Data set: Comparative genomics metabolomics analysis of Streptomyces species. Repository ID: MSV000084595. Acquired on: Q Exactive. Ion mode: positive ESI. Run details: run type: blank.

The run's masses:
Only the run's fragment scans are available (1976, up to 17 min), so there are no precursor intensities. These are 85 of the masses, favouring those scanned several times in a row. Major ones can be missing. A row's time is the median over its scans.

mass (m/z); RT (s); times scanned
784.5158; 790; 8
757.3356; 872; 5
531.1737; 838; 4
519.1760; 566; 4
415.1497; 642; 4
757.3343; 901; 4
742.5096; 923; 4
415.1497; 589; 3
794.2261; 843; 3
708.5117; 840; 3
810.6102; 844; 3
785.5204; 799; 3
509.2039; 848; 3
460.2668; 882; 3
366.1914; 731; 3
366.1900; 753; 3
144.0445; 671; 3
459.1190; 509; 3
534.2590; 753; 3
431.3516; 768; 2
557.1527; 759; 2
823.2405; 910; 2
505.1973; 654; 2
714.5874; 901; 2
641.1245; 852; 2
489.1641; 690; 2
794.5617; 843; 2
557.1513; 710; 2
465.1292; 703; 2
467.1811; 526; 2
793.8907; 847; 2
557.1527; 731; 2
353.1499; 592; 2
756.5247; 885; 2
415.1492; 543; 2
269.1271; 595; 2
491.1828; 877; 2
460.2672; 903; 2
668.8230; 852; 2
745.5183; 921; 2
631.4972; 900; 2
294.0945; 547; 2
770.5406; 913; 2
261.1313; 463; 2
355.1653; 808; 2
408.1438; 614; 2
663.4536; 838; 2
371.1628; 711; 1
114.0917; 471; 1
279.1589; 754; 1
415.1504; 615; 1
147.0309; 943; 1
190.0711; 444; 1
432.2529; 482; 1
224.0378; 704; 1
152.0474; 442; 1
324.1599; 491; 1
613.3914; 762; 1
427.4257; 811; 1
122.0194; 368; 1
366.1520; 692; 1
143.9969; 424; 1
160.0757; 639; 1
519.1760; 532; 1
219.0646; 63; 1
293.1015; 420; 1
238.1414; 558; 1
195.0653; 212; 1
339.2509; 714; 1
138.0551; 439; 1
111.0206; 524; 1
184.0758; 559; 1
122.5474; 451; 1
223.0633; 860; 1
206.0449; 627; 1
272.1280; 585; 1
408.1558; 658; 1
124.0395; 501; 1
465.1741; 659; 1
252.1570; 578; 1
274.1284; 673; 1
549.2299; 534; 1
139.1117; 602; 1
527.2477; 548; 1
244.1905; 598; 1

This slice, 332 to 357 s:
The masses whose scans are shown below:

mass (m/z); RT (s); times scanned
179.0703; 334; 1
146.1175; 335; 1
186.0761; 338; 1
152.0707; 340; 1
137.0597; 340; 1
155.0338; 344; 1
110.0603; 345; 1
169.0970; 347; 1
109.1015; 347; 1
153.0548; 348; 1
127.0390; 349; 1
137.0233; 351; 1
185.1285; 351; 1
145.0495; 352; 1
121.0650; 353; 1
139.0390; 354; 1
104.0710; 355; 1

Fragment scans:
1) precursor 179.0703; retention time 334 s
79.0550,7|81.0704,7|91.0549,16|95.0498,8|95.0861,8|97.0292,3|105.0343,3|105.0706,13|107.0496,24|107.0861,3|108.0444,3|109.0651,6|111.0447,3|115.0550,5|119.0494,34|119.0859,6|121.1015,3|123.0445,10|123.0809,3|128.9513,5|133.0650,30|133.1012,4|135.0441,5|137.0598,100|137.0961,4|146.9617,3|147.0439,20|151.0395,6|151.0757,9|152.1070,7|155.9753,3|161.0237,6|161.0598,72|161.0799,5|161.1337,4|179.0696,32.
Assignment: Ion formula C10H11O3+; adduct and structure open.
Fragment ions: m/z 79.0550 C6H7+; m/z 81.0704 C6H9+ (C4H2O3 lost); m/z 91.0549 C7H7+ (C3H4O3 lost); m/z 95.0498 C6H7O+ (C4H4O2 lost); m/z 95.0861 C7H11+ (C3O3 lost); m/z 105.0706 C8H9+ (C2H2O3 lost); m/z 107.0496 C7H7O+ (C3H4O2 lost); m/z 109.0651 C7H9O+ (C3H2O2 lost); m/z 115.0550 C9H7+ (CH2O2 + H2O lost); m/z 119.0494 C8H7O+ (C2H4O2 lost); m/z 123.0445 C7H7O2+ (C3H4O lost); m/z 133.0650 C9H9O+ (CH2O2 lost); m/z 135.0441 C8H7O2+ (C2H4O lost); m/z 137.0598 C8H9O2+ (C2H2O lost); m/z 147.0439 C9H7O2+ (CH4O lost); m/z 151.0395 C8H7O3+ (C2H4 lost); m/z 151.0757 C9H11O2+ (CO lost); m/z 161.0598 C10H9O2+ (H2O lost); m/z 179.0696 C10H11O3+ precursor

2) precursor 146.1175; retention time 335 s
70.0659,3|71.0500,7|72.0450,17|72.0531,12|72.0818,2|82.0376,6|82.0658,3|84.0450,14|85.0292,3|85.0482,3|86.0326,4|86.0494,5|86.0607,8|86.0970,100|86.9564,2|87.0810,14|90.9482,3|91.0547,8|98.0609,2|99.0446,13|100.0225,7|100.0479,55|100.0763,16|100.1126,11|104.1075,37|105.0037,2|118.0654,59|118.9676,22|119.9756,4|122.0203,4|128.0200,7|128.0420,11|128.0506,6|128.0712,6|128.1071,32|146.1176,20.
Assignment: Ion formula C7H16NO2+; adduct and structure open.
Fragment ions: m/z 71.0500 C4H7O+ (C3H9NO lost); m/z 72.0450 C3H6NO+ (C4H10O lost); m/z 84.0450 C4H6NO+; m/z 86.0607 C4H8NO+ (C3H8O lost); m/z 86.0970 C5H12N+ (C2H4O2 lost); m/z 87.0810 C5H11O+ (C2H5NO lost); m/z 100.0763 C5H10NO+ (C2H6O lost); m/z 100.1126 C6H14N+ (CH2O2 lost); m/z 104.1075 C5H14NO+ (C2H2O lost); m/z 128.1071 C7H14NO+ (H2O lost); m/z 146.1176 C7H16NO2+ precursor

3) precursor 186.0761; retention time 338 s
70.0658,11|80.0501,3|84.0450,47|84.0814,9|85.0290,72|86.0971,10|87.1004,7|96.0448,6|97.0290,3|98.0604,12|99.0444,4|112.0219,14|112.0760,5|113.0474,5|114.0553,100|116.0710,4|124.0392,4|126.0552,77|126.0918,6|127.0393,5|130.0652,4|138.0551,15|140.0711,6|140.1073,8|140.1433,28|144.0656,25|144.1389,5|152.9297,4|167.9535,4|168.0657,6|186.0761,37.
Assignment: Ion formula C8H12NO4+; adduct and structure open.
Fragment ions: m/z 70.0658 C4H8N+; m/z 84.0450 C4H6NO+; m/z 84.0814 C5H10N+; m/z 85.0290 C4H5O2+; m/z 86.0971 C5H12N+ (C3O4 lost); m/z 96.0448 C5H6NO+ (C3H6O3 lost); m/z 98.0604 C5H8NO+ (C3H4O3 lost); m/z 99.0444 C5H7O2+ (C3H5NO2 lost); m/z 112.0760 C6H10NO+ (C2H2O3 lost); m/z 114.0553 C5H8NO2+ (C3H4O2 lost); m/z 116.0710 C5H10NO2+ (C3H2O2 lost); m/z 124.0392 C6H6NO2+ (C2H6O2 lost); m/z 126.0552 C6H8NO2+ (C2H4O2 lost); m/z 127.0393 C6H7O3+ (C2H5NO lost); m/z 138.0551 C7H8NO2+ (CH4O2 lost); m/z 140.0711 C7H10NO2+ (CH2O2 lost); m/z 144.0656 C6H10NO3+ (C2H2O lost); m/z 168.0657 C8H10NO3+ (H2O lost); m/z 186.0761 C8H12NO4+ precursor

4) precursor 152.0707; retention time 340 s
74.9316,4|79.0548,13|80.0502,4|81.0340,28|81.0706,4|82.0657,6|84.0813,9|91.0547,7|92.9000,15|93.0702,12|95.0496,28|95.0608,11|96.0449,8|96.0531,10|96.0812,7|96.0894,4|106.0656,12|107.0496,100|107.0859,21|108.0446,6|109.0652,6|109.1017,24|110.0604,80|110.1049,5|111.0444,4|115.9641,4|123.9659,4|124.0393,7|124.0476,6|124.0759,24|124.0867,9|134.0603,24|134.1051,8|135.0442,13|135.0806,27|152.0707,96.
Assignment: Ion formula C8H10NO2+; adduct and structure open.
Fragment ions: m/z 79.0548 C6H7+ (C2H3NO2 lost); m/z 80.0502 C5H6N+ (C3H4O2 lost); m/z 81.0340 C5H5O+ (C3H5NO lost); m/z 81.0706 C6H9+ (C2HNO2 lost); m/z 82.0657 C5H8N+ (C3H2O2 lost); m/z 91.0547 C7H7+ (CH3NO2 lost); m/z 93.0702 C7H9+ (CHNO2 lost); m/z 95.0496 C6H7O+ (C2H3NO lost); m/z 96.0449 C5H6NO+ (C3H4O lost); m/z 96.0812 C6H10N+ (C2O2 lost); m/z 106.0656 C7H8N+ (CH2O2 lost); m/z 107.0496 C7H7O+ (CH3NO lost); m/z 108.0446 C6H6NO+ (C2H4O lost); m/z 109.0652 C7H9O+ (HNCO lost); m/z 110.0604 C6H8NO+ (C2H2O lost); m/z 111.0444 C6H7O2+ (C2H3N lost); m/z 124.0393 C6H6NO2+ (C2H4 lost); m/z 124.0759 C7H10NO+ (CO lost); m/z 134.0603 C8H8NO+ (H2O lost); m/z 135.0442 C8H7O2+ (NH3 lost); m/z 152.0707 C8H10NO2+ precursor

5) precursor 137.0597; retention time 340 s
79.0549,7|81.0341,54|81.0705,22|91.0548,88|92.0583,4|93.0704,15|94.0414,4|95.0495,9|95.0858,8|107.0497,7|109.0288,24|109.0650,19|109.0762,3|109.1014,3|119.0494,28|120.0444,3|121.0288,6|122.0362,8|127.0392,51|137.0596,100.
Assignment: Ion formula C8H9O2+; adduct and structure open.
Fragment ions: m/z 79.0549 C6H7+ (C2H2O2 lost); m/z 81.0341 C5H5O+ (C3H4O lost); m/z 81.0705 C6H9+ (C2O2 lost); m/z 91.0548 C7H7+ (CH2O2 lost); m/z 93.0704 C7H9+ (CO2 lost); m/z 95.0495 C6H7O+ (C2H2O lost); m/z 107.0497 C7H7O+ (CH2O lost); m/z 109.0288 C6H5O2+ (C2H4 lost); m/z 109.0650 C7H9O+ (CO lost); m/z 119.0494 C8H7O+ (H2O lost); m/z 121.0288 C7H5O2+ (CH4 lost); m/z 137.0596 C8H9O2+ precursor

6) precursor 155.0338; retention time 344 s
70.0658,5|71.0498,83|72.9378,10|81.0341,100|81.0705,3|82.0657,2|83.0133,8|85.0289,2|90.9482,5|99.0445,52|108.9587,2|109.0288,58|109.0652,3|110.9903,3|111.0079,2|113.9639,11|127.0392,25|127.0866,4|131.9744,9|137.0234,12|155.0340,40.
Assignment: patulin, C7H6O4, [M+H]+, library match (level 2). SMILES O=C1C=C2C(=CCOC2O)O1.
Fragment ions: m/z 71.0498 C4H7O+ (C3O3 lost); m/z 81.0341 C5H5O+ (C2H2O3 lost); m/z 83.0133 C4H3O2+ (C3H4O2 lost); m/z 85.0289 C4H5O2+ (C3H2O2 lost); m/z 99.0445 C5H7O2+ (C2O2 lost); m/z 109.0288 C6H5O2+ (CH2O2 lost); m/z 111.0079 C5H3O3+ (C2H4O lost); m/z 127.0392 C6H7O3+ (CO lost); m/z 137.0234 C7H5O3+ (H2O lost); m/z 155.0340 C7H7O4+ precursor

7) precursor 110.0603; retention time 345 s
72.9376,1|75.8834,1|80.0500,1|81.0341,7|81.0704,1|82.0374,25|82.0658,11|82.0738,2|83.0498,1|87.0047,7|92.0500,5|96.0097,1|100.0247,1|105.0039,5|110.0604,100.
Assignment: Likely formula C6H7NO ([M+H]+, ion C6H8NO+).

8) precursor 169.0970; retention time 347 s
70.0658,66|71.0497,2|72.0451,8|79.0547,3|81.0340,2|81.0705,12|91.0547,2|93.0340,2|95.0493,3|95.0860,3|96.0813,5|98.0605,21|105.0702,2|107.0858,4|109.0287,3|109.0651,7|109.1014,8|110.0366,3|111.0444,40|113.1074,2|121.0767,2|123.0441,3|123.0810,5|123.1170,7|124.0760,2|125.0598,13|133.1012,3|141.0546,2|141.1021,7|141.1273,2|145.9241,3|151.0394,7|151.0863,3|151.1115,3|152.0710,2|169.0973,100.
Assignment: Ion formula C8H13N2O2+; adduct and structure open.
Fragment ions: m/z 70.0658 C4H8N+ (C4H5NO2 lost); m/z 72.0451 C3H6NO+ (C5H7NO lost); m/z 81.0705 C6H9+ (C2H4N2O2 lost); m/z 95.0493 C6H7O+ (C2H6N2O lost); m/z 95.0860 C7H11+ (CH2N2O2 lost); m/z 96.0813 C6H10N+ (C2H3NO2 lost); m/z 98.0605 C5H8NO+ (C3H5NO lost); m/z 109.0287 C6H5O2+ (C2H8N2 lost); m/z 109.0651 C7H9O+ (CH4N2O lost); m/z 111.0444 C6H7O2+ (C2H6N2 lost); m/z 123.0441 C7H7O2+ (CH6N2 lost); m/z 125.0598 C7H9O2+ (CH4N2 lost); m/z 141.1021 C7H13N2O+ (CO lost); m/z 151.0863 C8H11N2O+ (H2O lost); m/z 169.0973 C8H13N2O2+ precursor

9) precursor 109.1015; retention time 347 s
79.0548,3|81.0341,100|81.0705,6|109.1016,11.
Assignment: Tentative composition C8H13+. May be an in-source fragment. Much of the strong signal is not assigned to this ion.

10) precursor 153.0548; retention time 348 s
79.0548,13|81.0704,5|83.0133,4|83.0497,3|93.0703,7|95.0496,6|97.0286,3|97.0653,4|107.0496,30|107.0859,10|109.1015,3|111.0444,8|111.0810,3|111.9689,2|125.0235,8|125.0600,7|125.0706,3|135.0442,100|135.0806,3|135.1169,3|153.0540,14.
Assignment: Ion formula C8H9O3+; adduct and structure open.
Fragment ions: m/z 79.0548 C6H7+ (C2H2O3 lost); m/z 81.0704 C6H9+ (C2O3 lost); m/z 83.0133 C4H3O2+ (C4H6O lost); m/z 95.0496 C6H7O+ (C2H2O2 lost); m/z 97.0653 C6H9O+ (C2O2 lost); m/z 107.0496 C7H7O+ (CH2O2 lost); m/z 111.0444 C6H7O2+ (C2H2O lost); m/z 125.0235 C6H5O3+ (C2H4 lost); m/z 125.0600 C7H9O2+ (CO lost); m/z 135.0442 C8H7O2+ (H2O lost); m/z 153.0540 C8H9O3+ precursor

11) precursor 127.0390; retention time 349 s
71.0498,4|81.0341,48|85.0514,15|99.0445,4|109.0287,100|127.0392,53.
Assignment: Ion formula C6H7O3+; adduct and structure open.
Fragment ions: m/z 81.0341 C5H5O+ (CH2O2 lost); m/z 99.0445 C5H7O2+ (CO lost); m/z 109.0287 C6H5O2+ (H2O lost); m/z 127.0392 C6H7O3+ precursor

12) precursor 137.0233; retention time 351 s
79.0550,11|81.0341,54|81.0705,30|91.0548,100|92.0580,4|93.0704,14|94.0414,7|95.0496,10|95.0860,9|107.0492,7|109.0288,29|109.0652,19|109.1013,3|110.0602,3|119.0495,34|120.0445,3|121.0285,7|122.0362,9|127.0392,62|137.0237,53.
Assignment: Ion formula C7H5O3+; adduct and structure open.

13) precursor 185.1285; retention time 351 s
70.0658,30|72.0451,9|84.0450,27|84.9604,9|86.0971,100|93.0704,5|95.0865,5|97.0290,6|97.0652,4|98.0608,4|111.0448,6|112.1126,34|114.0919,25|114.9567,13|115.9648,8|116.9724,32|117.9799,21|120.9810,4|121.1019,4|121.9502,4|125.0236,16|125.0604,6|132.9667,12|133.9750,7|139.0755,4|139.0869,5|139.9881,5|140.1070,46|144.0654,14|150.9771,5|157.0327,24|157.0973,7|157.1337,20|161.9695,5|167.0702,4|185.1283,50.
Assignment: Tentative composition C9H17N2O2+. Another ion of the same compound would help confirm this.
Fragment ions: m/z 70.0658 C4H8N+; m/z 72.0451 C3H6NO+; m/z 84.0450 C4H6NO+; m/z 86.0971 C5H12N+ (C4H5NO2 lost); m/z 93.0704 C7H9+ (C2H8N2O2 lost); m/z 95.0865 C7H11+ (C2H6N2O2 lost); m/z 97.0290 C5H5O2+ (C4H12N2 lost); m/z 97.0652 C6H9O+ (C3H8N2O lost); m/z 98.0608 C5H8NO+ (C4H9NO lost); m/z 111.0448 C6H7O2+ (C3H10N2 lost); m/z 112.1126 C7H14N+ (C2H3NO2 lost); m/z 114.0919 C6H12NO+ (C3H5NO lost); m/z 125.0604 C7H9O2+ (C2H8N2 lost); m/z 139.0755 C8H11O2+ (CH6N2 lost); m/z 139.0869 C7H11N2O+ (C2H6O lost); m/z 140.1070 C8H14NO+ (CH3NO lost); m/z 157.0973 C7H13N2O2+ (C2H4 lost); m/z 157.1337 C8H17N2O+ (CO lost); m/z 185.1283 C9H17N2O2+ precursor

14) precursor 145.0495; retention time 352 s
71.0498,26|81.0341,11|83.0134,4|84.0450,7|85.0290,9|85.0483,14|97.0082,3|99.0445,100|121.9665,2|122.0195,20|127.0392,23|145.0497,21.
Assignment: Ion formula C6H9O4+; adduct and structure open.
Fragment ions: m/z 71.0498 C4H7O+ (C2H2O3 lost); m/z 81.0341 C5H5O+ (CH2O2 + H2O lost); m/z 83.0134 C4H3O2+ (C2H6O2 lost); m/z 85.0290 C4H5O2+ (C2H4O2 lost); m/z 99.0445 C5H7O2+ (CH2O2 lost); m/z 127.0392 C6H7O3+ (H2O lost); m/z 145.0497 C6H9O4+ precursor

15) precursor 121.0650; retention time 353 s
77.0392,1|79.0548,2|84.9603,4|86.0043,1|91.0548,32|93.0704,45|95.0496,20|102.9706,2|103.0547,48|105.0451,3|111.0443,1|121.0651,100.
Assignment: Ion formula C8H9O+; adduct and structure open.
Fragment ions: m/z 91.0548 C7H7+ (CH2O lost); m/z 93.0704 C7H9+ (CO lost); m/z 95.0496 C6H7O+ (C2H2 lost); m/z 103.0547 C8H7+ (H2O lost); m/z 121.0651 C8H9O+ precursor

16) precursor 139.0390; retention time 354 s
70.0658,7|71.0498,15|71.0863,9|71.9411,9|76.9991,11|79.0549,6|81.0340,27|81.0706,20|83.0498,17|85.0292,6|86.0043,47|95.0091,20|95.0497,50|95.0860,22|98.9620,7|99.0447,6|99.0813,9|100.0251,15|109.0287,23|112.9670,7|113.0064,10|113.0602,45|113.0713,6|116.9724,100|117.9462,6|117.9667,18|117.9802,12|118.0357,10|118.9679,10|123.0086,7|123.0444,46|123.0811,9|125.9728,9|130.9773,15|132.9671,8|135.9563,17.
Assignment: Likely formula C7H6O3 ([M+H]+, ion C7H7O3+). Much of the strong signal is not assigned to this ion.

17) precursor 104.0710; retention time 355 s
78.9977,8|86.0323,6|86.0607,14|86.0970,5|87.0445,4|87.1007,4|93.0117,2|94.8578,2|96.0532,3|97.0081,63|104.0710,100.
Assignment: Likely formula C4H9NO2 ([M+H]+, ion C4H10NO2+).

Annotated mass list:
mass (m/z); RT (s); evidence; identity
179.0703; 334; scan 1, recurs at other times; C10H11O3+ (perhaps background, or a peak's tail)
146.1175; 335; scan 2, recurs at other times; C7H16NO2+ (perhaps background, or a peak's tail)
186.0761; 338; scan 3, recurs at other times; C8H12NO4+ (perhaps background, or a peak's tail)
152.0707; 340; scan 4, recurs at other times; C8H10NO2+ (perhaps background, or a peak's tail)
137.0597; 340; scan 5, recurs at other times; C8H9O2+ (perhaps background, or a peak's tail)
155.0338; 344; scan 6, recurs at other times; putatively patulin, C7H6O4 [M+H]+ (perhaps background, or a peak's tail)
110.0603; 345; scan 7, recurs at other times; probably C6H7NO [M+H]+ (perhaps background, or a peak's tail)
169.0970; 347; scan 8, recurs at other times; C8H13N2O2+ (perhaps background, or a peak's tail)
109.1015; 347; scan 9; tentatively C8H13+ (the spectrum may be mixed)
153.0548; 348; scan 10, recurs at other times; C8H9O3+ (perhaps background, or a peak's tail)
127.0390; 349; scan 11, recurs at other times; C6H7O3+ (perhaps background, or a peak's tail)
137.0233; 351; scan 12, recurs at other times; probably C7H5O3+ (perhaps background, or a peak's tail)
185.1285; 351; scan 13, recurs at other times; tentatively C9H17N2O2+ (perhaps background, or a peak's tail)
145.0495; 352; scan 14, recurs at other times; C6H9O4+ (perhaps background, or a peak's tail)
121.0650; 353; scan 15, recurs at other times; C8H9O+ (perhaps background, or a peak's tail)
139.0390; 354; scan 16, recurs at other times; probably C7H6O3 [M+H]+ (the spectrum may be mixed) (perhaps background, or a peak's tail)
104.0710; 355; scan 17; probably C4H9NO2 [M+H]+